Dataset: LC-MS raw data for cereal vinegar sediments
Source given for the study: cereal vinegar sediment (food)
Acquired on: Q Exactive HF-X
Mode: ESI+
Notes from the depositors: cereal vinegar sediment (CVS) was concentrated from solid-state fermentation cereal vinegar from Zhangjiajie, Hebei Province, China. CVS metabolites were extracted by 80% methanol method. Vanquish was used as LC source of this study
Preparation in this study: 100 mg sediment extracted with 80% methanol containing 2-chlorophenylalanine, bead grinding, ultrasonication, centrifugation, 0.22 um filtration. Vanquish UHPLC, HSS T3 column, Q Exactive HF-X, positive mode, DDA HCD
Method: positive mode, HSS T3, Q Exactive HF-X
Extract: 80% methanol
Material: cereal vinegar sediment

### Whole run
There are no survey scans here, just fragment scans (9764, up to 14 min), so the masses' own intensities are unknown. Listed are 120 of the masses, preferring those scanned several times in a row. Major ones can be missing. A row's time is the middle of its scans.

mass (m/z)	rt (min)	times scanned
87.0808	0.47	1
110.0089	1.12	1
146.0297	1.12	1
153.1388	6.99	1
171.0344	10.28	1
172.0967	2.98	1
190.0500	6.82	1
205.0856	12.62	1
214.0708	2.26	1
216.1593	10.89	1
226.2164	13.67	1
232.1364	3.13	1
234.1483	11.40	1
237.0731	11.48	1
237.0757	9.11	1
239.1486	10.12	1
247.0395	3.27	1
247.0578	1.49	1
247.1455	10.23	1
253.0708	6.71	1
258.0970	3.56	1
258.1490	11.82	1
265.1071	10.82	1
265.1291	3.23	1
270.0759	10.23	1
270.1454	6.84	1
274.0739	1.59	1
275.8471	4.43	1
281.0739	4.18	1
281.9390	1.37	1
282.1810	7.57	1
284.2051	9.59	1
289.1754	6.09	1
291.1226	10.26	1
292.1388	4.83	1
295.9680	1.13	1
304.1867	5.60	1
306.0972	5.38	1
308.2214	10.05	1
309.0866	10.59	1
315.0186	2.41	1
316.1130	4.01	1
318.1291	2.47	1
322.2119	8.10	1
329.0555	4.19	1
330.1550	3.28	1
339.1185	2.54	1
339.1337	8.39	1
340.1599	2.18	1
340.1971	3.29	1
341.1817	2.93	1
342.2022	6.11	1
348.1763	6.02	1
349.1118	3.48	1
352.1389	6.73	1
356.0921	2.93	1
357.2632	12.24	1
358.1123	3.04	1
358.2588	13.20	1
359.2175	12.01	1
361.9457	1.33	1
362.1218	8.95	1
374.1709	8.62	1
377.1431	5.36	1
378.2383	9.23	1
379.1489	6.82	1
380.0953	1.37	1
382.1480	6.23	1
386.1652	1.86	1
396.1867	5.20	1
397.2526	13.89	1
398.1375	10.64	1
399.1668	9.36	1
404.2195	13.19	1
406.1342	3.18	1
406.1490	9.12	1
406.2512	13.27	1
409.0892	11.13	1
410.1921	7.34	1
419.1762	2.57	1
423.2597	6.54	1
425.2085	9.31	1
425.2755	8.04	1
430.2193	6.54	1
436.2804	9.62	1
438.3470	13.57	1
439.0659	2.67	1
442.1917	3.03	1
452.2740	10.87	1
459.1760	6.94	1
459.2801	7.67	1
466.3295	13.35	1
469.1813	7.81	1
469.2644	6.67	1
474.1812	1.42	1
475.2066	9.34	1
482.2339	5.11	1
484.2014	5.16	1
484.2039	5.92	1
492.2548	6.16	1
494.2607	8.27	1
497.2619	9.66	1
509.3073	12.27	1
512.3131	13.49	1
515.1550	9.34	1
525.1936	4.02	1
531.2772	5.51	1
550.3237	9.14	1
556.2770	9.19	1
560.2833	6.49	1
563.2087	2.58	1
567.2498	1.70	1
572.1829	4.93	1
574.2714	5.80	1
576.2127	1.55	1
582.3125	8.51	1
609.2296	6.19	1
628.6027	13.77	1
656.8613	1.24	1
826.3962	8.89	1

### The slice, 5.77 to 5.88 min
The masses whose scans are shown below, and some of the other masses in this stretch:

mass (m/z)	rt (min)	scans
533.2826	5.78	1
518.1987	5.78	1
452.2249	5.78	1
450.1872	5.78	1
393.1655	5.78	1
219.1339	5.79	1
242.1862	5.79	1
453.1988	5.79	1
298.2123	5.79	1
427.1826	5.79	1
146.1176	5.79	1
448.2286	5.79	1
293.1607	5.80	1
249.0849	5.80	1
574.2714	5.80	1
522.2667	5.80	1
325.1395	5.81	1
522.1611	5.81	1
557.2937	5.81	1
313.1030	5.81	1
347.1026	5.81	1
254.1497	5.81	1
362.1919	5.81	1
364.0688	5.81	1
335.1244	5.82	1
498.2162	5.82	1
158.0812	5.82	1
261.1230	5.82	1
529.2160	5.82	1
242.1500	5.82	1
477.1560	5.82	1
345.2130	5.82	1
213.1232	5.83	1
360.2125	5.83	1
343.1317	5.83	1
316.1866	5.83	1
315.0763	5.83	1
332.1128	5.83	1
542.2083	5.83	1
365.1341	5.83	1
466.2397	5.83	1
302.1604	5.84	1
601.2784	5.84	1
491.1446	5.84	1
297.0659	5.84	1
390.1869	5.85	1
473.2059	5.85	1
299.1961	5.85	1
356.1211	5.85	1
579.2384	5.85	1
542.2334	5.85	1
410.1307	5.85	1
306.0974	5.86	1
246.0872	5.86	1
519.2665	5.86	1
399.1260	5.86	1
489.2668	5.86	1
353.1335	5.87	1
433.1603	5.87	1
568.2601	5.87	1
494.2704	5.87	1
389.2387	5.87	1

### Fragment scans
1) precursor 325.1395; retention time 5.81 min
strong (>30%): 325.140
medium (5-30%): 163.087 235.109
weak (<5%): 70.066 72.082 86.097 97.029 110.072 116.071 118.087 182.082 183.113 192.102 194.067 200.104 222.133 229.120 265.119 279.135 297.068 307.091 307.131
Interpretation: Tentative composition C15H21N2O6+.
Fragment ions: m/z 70.066 C4H8N+; m/z 72.082 C4H10N+; m/z 86.097 C5H12N+; m/z 97.029 C5H5O2+; m/z 116.071 C5H10NO2+; m/z 118.087 C5H12NO2+; m/z 163.087 C9H11N2O+; m/z 182.082 C9H12NO3+; m/z 183.113 C9H15N2O2+; m/z 192.102 C11H14NO2+; m/z 194.067 C6H12NO6+; m/z 229.120 C10H17N2O4+ loss of C5H4O2; m/z 235.109 C12H15N2O3+ loss of C3H6O3; m/z 265.119 C13H17N2O4+ loss of C2H4O2; m/z 279.135 C14H19N2O4+ loss of CH2O2; m/z 307.131 C15H19N2O5+ loss of H2O; m/z 325.140 precursor

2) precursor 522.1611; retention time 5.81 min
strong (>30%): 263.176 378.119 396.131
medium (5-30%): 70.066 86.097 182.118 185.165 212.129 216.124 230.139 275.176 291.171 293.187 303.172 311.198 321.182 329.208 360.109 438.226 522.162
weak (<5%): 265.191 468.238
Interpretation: Fragments with one fitting formula: 86.097 C5H12N+, 70.066 C4H8N+.

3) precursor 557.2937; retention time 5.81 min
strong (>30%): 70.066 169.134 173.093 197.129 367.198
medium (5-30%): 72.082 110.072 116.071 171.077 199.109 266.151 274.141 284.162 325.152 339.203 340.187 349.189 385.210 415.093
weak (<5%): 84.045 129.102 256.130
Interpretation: Fragments with one fitting formula: 173.093 C7H13N2O3+, 171.077 C7H11N2O3+, 169.134 C9H17N2O+, 116.071 C5H10NO2+, 110.072 C5H8N3+, 72.082 C4H10N+, 70.066 C4H8N+.

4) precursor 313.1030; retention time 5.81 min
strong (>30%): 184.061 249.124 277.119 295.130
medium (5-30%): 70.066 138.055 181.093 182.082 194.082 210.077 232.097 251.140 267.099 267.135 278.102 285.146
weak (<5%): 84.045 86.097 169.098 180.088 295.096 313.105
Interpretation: Ion C13H17N2O7+, likely [M+H]+ of C13H16N2O7; structure open.

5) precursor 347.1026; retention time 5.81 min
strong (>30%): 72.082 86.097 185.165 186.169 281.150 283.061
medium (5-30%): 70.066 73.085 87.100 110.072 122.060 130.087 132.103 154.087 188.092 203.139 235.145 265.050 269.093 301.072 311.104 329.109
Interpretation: Fragments with one fitting formula: 154.087 C8H12NO2+, 132.103 C6H14NO2+, 130.087 C6H12NO2+, 122.060 C7H8NO+, 110.072 C5H8N3+, 86.097 C5H12N+, 72.082 C4H10N+, 70.066 C4H8N+.

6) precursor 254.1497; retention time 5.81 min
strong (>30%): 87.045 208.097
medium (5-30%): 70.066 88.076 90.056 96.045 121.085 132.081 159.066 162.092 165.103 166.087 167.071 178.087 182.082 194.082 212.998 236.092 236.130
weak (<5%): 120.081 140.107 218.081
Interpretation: Tentative composition C12H20N3O3+.
Fragment ions: m/z 70.066 C4H8N+; m/z 87.045 C4H7O2+; m/z 88.076 C4H10NO+; m/z 90.056 C3H8NO2+; m/z 96.045 C5H6NO+; m/z 120.081 C8H10N+; m/z 132.081 C9H10N+; m/z 140.107 C8H14NO+; m/z 162.092 C10H12NO+ loss of C2H8N2O2; m/z 165.103 C9H13N2O+ loss of C3H7NO2; m/z 166.087 C9H12NO2+ loss of C3H8N2O; m/z 167.071 C9H11O3+ loss of C3H9N3; m/z 178.087 C10H12NO2+ loss of C2H8N2O; m/z 182.082 C9H12NO3+ loss of C3H8N2; m/z 194.082 C10H12NO3+ loss of C2H8N2; m/z 208.097 C11H14NO3+ loss of CH6N2

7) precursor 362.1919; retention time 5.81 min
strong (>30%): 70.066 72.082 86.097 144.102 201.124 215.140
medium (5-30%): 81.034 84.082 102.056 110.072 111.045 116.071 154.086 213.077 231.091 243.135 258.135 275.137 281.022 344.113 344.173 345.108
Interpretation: Ion C15H28N3O7+, likely [M+H]+ of C15H27N3O7; structure open.
Fragment ions: m/z 70.066 C4H8N+; m/z 72.082 C4H10N+; m/z 81.034 C5H5O+; m/z 84.082 C5H10N+; m/z 86.097 C5H12N+; m/z 102.056 C4H8NO2+; m/z 110.072 C5H8N3+; m/z 111.045 C6H7O2+; m/z 116.071 C5H10NO2+; m/z 144.102 C7H14NO2+; m/z 154.086 C8H12NO2+; m/z 201.124 C9H17N2O3+; m/z 213.077 C10H13O5+; m/z 215.140 C10H19N2O3+; m/z 243.135 C11H19N2O4+; m/z 258.135 C12H20NO5+

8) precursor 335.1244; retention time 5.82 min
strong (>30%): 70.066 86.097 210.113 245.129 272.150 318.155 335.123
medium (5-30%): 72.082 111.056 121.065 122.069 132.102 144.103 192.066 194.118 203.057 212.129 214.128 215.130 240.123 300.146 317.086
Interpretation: Fragments with one fitting formula: 144.103 C7H14NO2+, 132.102 C6H14NO2+, 121.065 C8H9O+, 111.056 C5H7N2O+, 86.097 C5H12N+, 72.082 C4H10N+, 70.066 C4H8N+.

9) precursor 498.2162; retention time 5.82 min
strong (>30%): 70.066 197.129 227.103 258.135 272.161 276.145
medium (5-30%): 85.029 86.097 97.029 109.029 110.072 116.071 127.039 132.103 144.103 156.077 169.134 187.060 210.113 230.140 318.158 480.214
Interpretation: Fragments with one fitting formula: 169.134 C9H17N2O+, 156.077 C6H10N3O2+, 144.103 C7H14NO2+, 132.103 C6H14NO2+, 116.071 C5H10NO2+, 110.072 C5H8N3+, 109.029 C6H5O2+, 97.029 C5H5O2+, 86.097 C5H12N+, 85.029 C4H5O2+, 70.066 C4H8N+.

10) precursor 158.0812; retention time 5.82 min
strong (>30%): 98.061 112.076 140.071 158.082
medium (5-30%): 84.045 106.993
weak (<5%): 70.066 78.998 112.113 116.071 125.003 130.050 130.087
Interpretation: Ion C7H12NO3+, likely [M+H]+ of C7H11NO3; structure open.
Fragment ions: m/z 70.066 C4H8N+ loss of C3H4O3; m/z 84.045 C4H6NO+ loss of C3H6O2; m/z 98.061 C5H8NO+ loss of C2H4O2; m/z 112.076 C6H10NO+ loss of CH2O2; m/z 116.071 C5H10NO2+ loss of C2H2O; m/z 130.087 C6H12NO2+ loss of CO; m/z 140.071 C7H10NO2+ loss of H2O; m/z 158.082 precursor

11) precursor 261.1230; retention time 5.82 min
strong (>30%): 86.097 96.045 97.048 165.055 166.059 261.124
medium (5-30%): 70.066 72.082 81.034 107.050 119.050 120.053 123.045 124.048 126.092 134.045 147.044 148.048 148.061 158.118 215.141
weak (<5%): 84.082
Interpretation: Ion C14H17N2O3+, likely [M+H]+ of C14H16N2O3; structure open.
Fragment ions: m/z 70.066 C4H8N+; m/z 72.082 C4H10N+; m/z 81.034 C5H5O+; m/z 84.082 C5H10N+; m/z 86.097 C5H12N+; m/z 96.045 C5H6NO+; m/z 107.050 C7H7O+; m/z 119.050 C8H7O+; m/z 123.045 C7H7O2+; m/z 126.092 C7H12NO+; m/z 147.044 C9H7O2+; m/z 165.055 C9H9O3+ loss of C5H8N2; m/z 261.124 precursor

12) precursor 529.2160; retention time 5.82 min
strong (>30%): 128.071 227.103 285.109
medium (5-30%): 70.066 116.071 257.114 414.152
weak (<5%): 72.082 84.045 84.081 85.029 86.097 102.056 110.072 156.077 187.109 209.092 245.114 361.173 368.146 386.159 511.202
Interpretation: Fragments with one fitting formula: 128.071 C6H10NO2+, 116.071 C5H10NO2+, 70.066 C4H8N+.

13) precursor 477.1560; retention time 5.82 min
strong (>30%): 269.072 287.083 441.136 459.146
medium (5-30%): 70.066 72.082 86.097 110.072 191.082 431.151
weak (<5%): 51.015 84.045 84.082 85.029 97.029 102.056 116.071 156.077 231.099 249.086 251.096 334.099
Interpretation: Tentative formulas, best first: C28H21N4O4+ 0.36. Losses from the precursor: 2 H2O to 441.136. Fragments with one fitting formula: 110.072 C5H8N3+, 86.097 C5H12N+, 72.082 C4H10N+, 70.066 C4H8N+.

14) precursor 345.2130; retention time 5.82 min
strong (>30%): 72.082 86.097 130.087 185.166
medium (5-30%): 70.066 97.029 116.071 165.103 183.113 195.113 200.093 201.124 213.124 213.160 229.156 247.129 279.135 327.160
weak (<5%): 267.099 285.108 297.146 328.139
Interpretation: Ion C15H29N4O5+, likely [M+H]+ of C15H28N4O5; structure open.
Fragment ions: m/z 70.066 C4H8N+; m/z 72.082 C4H10N+; m/z 86.097 C5H12N+; m/z 97.029 C5H5O2+; m/z 116.071 C5H10NO2+; m/z 130.087 C6H12NO2+; m/z 165.103 C9H13N2O+; m/z 183.113 C9H15N2O2+; m/z 185.166 C10H21N2O+; m/z 195.113 C10H15N2O2+; m/z 200.093 C9H14NO4+; m/z 201.124 C9H17N2O3+; m/z 213.124 C10H17N2O3+; m/z 213.160 C11H21N2O2+; m/z 229.156 C11H21N2O3+; m/z 247.129 C10H19N2O5+ loss of C5H10N2
Structure candidates for C15H28N4O5 [M+H]+, most likely first: Leu-Val-Asn, CC(C)CC(N)C(=O)NC(C(=O)NC(CC(N)=O)C(=O)O)C(C)C, p=0.13; Val-Ile-Asn, CCC(C)C(NC(=O)C(N)C(C)C)C(=O)NC(CC(N)=O)C(=O)O, p=0.08; Val-Leu-Asn, CC(C)CC(NC(=O)C(N)C(C)C)C(=O)NC(CC(N)=O)C(=O)O, p=0.05; not listed, p=0.74

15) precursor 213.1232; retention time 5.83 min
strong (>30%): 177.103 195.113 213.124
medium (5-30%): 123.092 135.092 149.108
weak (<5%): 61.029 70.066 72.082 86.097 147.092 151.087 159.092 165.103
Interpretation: The ion is C10H17N2O3+. Likely class: Diazines. Possibly formed in the source.
Fragment ions: m/z 70.066 C4H8N+; m/z 72.082 C4H10N+; m/z 86.097 C5H12N+; m/z 123.092 C7H11N2+ loss of C3H6O3; m/z 135.092 C8H11N2+ loss of C2H6O3; m/z 147.092 C9H11N2+; m/z 149.108 C9H13N2+ loss of CH2O2 + H2O; m/z 151.087 C8H11N2O+ loss of C2H6O2; m/z 165.103 C9H13N2O+ loss of CH4O2; m/z 177.103 C10H13N2O+ loss of 2 H2O; m/z 195.113 C10H15N2O2+ loss of H2O; m/z 213.124 precursor

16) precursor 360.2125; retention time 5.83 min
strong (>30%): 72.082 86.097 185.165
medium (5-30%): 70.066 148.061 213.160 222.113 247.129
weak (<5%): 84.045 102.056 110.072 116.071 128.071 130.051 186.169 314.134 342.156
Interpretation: Ion C16H30N3O6+, likely [M+H]+ of C16H29N3O6; structure open. Likely class: Polypeptides.
Fragment ions: m/z 70.066 C4H8N+; m/z 72.082 C4H10N+; m/z 86.097 C5H12N+; m/z 110.072 C5H8N3+; m/z 148.061 C5H10NO4+; m/z 185.165 C10H21N2O+; m/z 213.160 C11H21N2O2+; m/z 247.129 C10H19N2O5+
Structure candidates for C16H29N3O6 [M+H]+, most likely first: Leu-Val-Glu, CC(C)CC(N)C(=O)NC(C(=O)NC(CCC(=O)O)C(=O)O)C(C)C, p=0.18; Ile-Val-Glu, CCC(C)C(N)C(=O)NC(C(=O)NC(CCC(=O)O)C(=O)O)C(C)C, p=0.09; Val-Leu-Glu, CC(C)CC(NC(=O)C(N)C(C)C)C(=O)NC(CCC(=O)O)C(=O)O, p=0.04; not listed, p=0.69

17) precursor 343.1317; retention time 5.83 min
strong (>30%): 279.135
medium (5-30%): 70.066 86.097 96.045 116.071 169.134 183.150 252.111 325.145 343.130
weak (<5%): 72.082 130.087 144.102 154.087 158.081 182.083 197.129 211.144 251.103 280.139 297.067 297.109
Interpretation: Tentative formulas, best first: C15H23N2O5S+ 0.49. Fragments with one fitting formula: 169.134 C9H17N2O+, 116.071 C5H10NO2+, 96.045 C5H6NO+, 86.097 C5H12N+, 70.066 C4H8N+.

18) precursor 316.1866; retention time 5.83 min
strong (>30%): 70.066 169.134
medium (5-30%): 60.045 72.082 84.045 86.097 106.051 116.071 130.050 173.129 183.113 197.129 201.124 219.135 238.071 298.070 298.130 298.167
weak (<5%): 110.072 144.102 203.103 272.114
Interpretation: Tentatively Pro-Val-Thr, CC(C)C(NC(=O)C1CCCN1)C(=O)NC(C(=O)O)C(C)O or a related isomer (C14H25N3O5, [M+H]+). Likely class: Carboxylic acids and derivatives.
Fragment ions: m/z 60.045 C2H6NO+; m/z 70.066 C4H8N+; m/z 72.082 C4H10N+; m/z 84.045 C4H6NO+; m/z 86.097 C5H12N+; m/z 106.051 C3H8NO3+; m/z 116.071 C5H10NO2+; m/z 130.050 C5H8NO3+; m/z 144.102 C7H14NO2+; m/z 169.134 C9H17N2O+; m/z 173.129 C8H17N2O2+; m/z 183.113 C9H15N2O2+; m/z 197.129 C10H17N2O2+; m/z 201.124 C9H17N2O3+; m/z 203.103 C8H15N2O4+; m/z 219.135 C9H19N2O4+ loss of C5H7NO

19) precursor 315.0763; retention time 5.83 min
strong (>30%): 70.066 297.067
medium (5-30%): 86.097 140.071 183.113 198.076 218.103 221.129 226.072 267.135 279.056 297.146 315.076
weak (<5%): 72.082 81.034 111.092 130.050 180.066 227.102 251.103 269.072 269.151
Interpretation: Losses from the precursor: H2O to 297.067, 2 H2O to 279.056. Fragments with one fitting formula: 140.071 C7H10NO2+, 86.097 C5H12N+, 70.066 C4H8N+.

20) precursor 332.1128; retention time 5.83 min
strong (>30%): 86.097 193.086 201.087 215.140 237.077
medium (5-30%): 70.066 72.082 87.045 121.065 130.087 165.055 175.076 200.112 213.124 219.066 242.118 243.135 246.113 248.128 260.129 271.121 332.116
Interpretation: Tentative formulas, best first: C17H18NO6+ 0.73. Top candidate: [M+H]+ of C17H17NO6. Assuming C17H18NO6+: assigned ions: 260.129 C15H18NO3+, 248.128 C14H18NO3+, 246.113 C14H16NO3+, 242.118 C15H16NO2+, 237.077 C12H13O5+, 219.066 C12H11O4+, 193.086 C11H13O3+, 175.076 C11H11O2+, 165.055 C9H9O3+, 130.087 C6H12NO2+, 121.065 C8H9O+, 87.045 C4H7O2+, 86.097 C5H12N+, 72.082 C4H10N+, 70.066 C4H8N+. Losses from the precursor: C3H2O3 to 246.113.

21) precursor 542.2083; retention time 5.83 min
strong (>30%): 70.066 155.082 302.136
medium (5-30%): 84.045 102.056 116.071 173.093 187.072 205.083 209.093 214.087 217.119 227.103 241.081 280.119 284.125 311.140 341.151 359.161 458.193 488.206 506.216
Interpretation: Fragments with one fitting formula: 173.093 C7H13N2O3+, 155.082 C7H11N2O2+, 116.071 C5H10NO2+, 102.056 C4H8NO2+, 84.045 C4H6NO+, 70.066 C4H8N+.

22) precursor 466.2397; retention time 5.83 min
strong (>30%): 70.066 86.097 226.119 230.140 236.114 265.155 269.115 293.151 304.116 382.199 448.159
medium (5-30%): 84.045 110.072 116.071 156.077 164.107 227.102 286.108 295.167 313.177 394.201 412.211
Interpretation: Fragments with one fitting formula: 156.077 C6H10N3O2+, 116.071 C5H10NO2+, 110.072 C5H8N3+, 86.097 C5H12N+, 84.045 C4H6NO+, 70.066 C4H8N+.

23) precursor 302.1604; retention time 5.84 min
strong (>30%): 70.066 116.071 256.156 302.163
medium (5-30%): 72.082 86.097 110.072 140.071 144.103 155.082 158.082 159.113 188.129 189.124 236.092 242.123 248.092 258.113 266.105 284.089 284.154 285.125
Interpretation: Tentative formulas, best first: C14H24NO6+ 0.72. Top candidate: [M+H]+ of C14H23NO6. Assuming C14H24NO6+: fragment formulas: 256.156 C13H22NO4+, 236.092 C12H14NO4+, 188.129 C9H18NO3+, 158.082 C7H12NO3+, 144.103 C7H14NO2+, 140.071 C7H10NO2+, 116.071 C5H10NO2+, 86.097 C5H12N+, 72.082 C4H10N+, 70.066 C4H8N+. Losses from the precursor: CH2O2 to 256.156.

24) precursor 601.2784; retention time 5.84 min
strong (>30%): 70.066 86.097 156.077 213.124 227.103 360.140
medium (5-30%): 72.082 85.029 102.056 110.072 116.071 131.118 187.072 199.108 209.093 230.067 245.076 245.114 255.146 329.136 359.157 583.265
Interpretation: Fragments with one fitting formula: 156.077 C6H10N3O2+, 131.118 C6H15N2O+, 116.071 C5H10NO2+, 110.072 C5H8N3+, 102.056 C4H8NO2+, 86.097 C5H12N+, 85.029 C4H5O2+, 72.082 C4H10N+, 70.066 C4H8N+.

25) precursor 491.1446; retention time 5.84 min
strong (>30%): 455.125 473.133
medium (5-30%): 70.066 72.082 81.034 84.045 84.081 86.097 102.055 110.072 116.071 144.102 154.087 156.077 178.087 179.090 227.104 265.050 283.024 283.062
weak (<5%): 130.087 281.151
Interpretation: Losses from the precursor: 2 H2O to 455.125. Fragments with one fitting formula: 156.077 C6H10N3O2+, 154.087 C8H12NO2+, 144.102 C7H14NO2+, 116.071 C5H10NO2+, 110.072 C5H8N3+, 102.055 C4H8NO2+, 86.097 C5H12N+, 84.081 C5H10N+, 84.045 C4H6NO+, 81.034 C5H5O+, 72.082 C4H10N+, 70.066 C4H8N+.

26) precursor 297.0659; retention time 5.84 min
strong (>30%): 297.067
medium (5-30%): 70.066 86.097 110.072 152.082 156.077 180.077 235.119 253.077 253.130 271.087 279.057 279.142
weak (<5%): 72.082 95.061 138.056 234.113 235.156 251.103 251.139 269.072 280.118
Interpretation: Tentative formulas, best first: C11H13N4O4S+ 0.14. Losses from the precursor: H2O to 279.057, CO2 to 253.077. Fragments with one fitting formula: 156.077 C6H10N3O2+, 152.082 C7H10N3O+, 138.056 C7H8NO2+, 110.072 C5H8N3+, 95.061 C5H7N2+, 86.097 C5H12N+, 72.082 C4H10N+, 70.066 C4H8N+.

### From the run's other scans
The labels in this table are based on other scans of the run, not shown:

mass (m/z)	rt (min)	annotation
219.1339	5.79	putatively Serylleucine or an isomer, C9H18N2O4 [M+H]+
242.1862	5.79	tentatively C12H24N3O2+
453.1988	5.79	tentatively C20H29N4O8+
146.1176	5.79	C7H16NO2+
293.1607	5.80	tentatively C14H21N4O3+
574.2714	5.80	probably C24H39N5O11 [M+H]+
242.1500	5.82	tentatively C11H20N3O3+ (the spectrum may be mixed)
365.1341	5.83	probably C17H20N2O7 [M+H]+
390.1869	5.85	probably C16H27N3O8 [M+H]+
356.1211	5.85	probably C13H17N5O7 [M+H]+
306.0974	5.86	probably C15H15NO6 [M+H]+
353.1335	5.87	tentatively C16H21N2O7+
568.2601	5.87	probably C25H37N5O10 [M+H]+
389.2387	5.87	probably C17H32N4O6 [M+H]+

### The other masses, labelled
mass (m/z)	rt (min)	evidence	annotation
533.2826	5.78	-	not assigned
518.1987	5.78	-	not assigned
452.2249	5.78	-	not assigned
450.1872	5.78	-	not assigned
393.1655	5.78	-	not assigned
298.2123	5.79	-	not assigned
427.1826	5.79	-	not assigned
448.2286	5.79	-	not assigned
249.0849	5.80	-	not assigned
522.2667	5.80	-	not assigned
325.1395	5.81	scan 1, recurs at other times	tentatively C15H21N2O6+ (perhaps background, or a peak's tail)
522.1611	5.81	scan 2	not assigned
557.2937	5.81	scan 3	not assigned
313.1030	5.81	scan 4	probably C13H16N2O7 [M+H]+
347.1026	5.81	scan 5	not assigned
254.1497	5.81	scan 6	tentatively C12H20N3O3+
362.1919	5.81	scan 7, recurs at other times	probably C15H27N3O7 [M+H]+ (perhaps background, or a peak's tail)
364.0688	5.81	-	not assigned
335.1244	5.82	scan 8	not assigned
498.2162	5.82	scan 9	not assigned
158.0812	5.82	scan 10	probably C7H11NO3 [M+H]+
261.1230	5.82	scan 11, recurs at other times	probably C14H16N2O3 [M+H]+ (perhaps background, or a peak's tail)
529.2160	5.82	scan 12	not assigned
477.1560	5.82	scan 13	not assigned
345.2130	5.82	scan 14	probably C15H28N4O5 [M+H]+
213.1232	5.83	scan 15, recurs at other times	C10H17N2O3+ (perhaps background, or a peak's tail)
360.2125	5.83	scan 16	probably C16H29N3O6 [M+H]+
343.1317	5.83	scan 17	not assigned
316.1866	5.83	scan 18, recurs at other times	tentatively Pro-Val-Thr or an isomer, C14H25N3O5 [M+H]+ (perhaps background, or a peak's tail)
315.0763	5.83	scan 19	not assigned
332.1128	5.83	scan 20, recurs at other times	not assigned (perhaps background, or a peak's tail)
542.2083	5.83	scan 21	not assigned
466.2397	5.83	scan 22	not assigned
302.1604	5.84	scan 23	not assigned
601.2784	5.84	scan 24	not assigned
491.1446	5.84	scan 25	not assigned
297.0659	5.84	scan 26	not assigned
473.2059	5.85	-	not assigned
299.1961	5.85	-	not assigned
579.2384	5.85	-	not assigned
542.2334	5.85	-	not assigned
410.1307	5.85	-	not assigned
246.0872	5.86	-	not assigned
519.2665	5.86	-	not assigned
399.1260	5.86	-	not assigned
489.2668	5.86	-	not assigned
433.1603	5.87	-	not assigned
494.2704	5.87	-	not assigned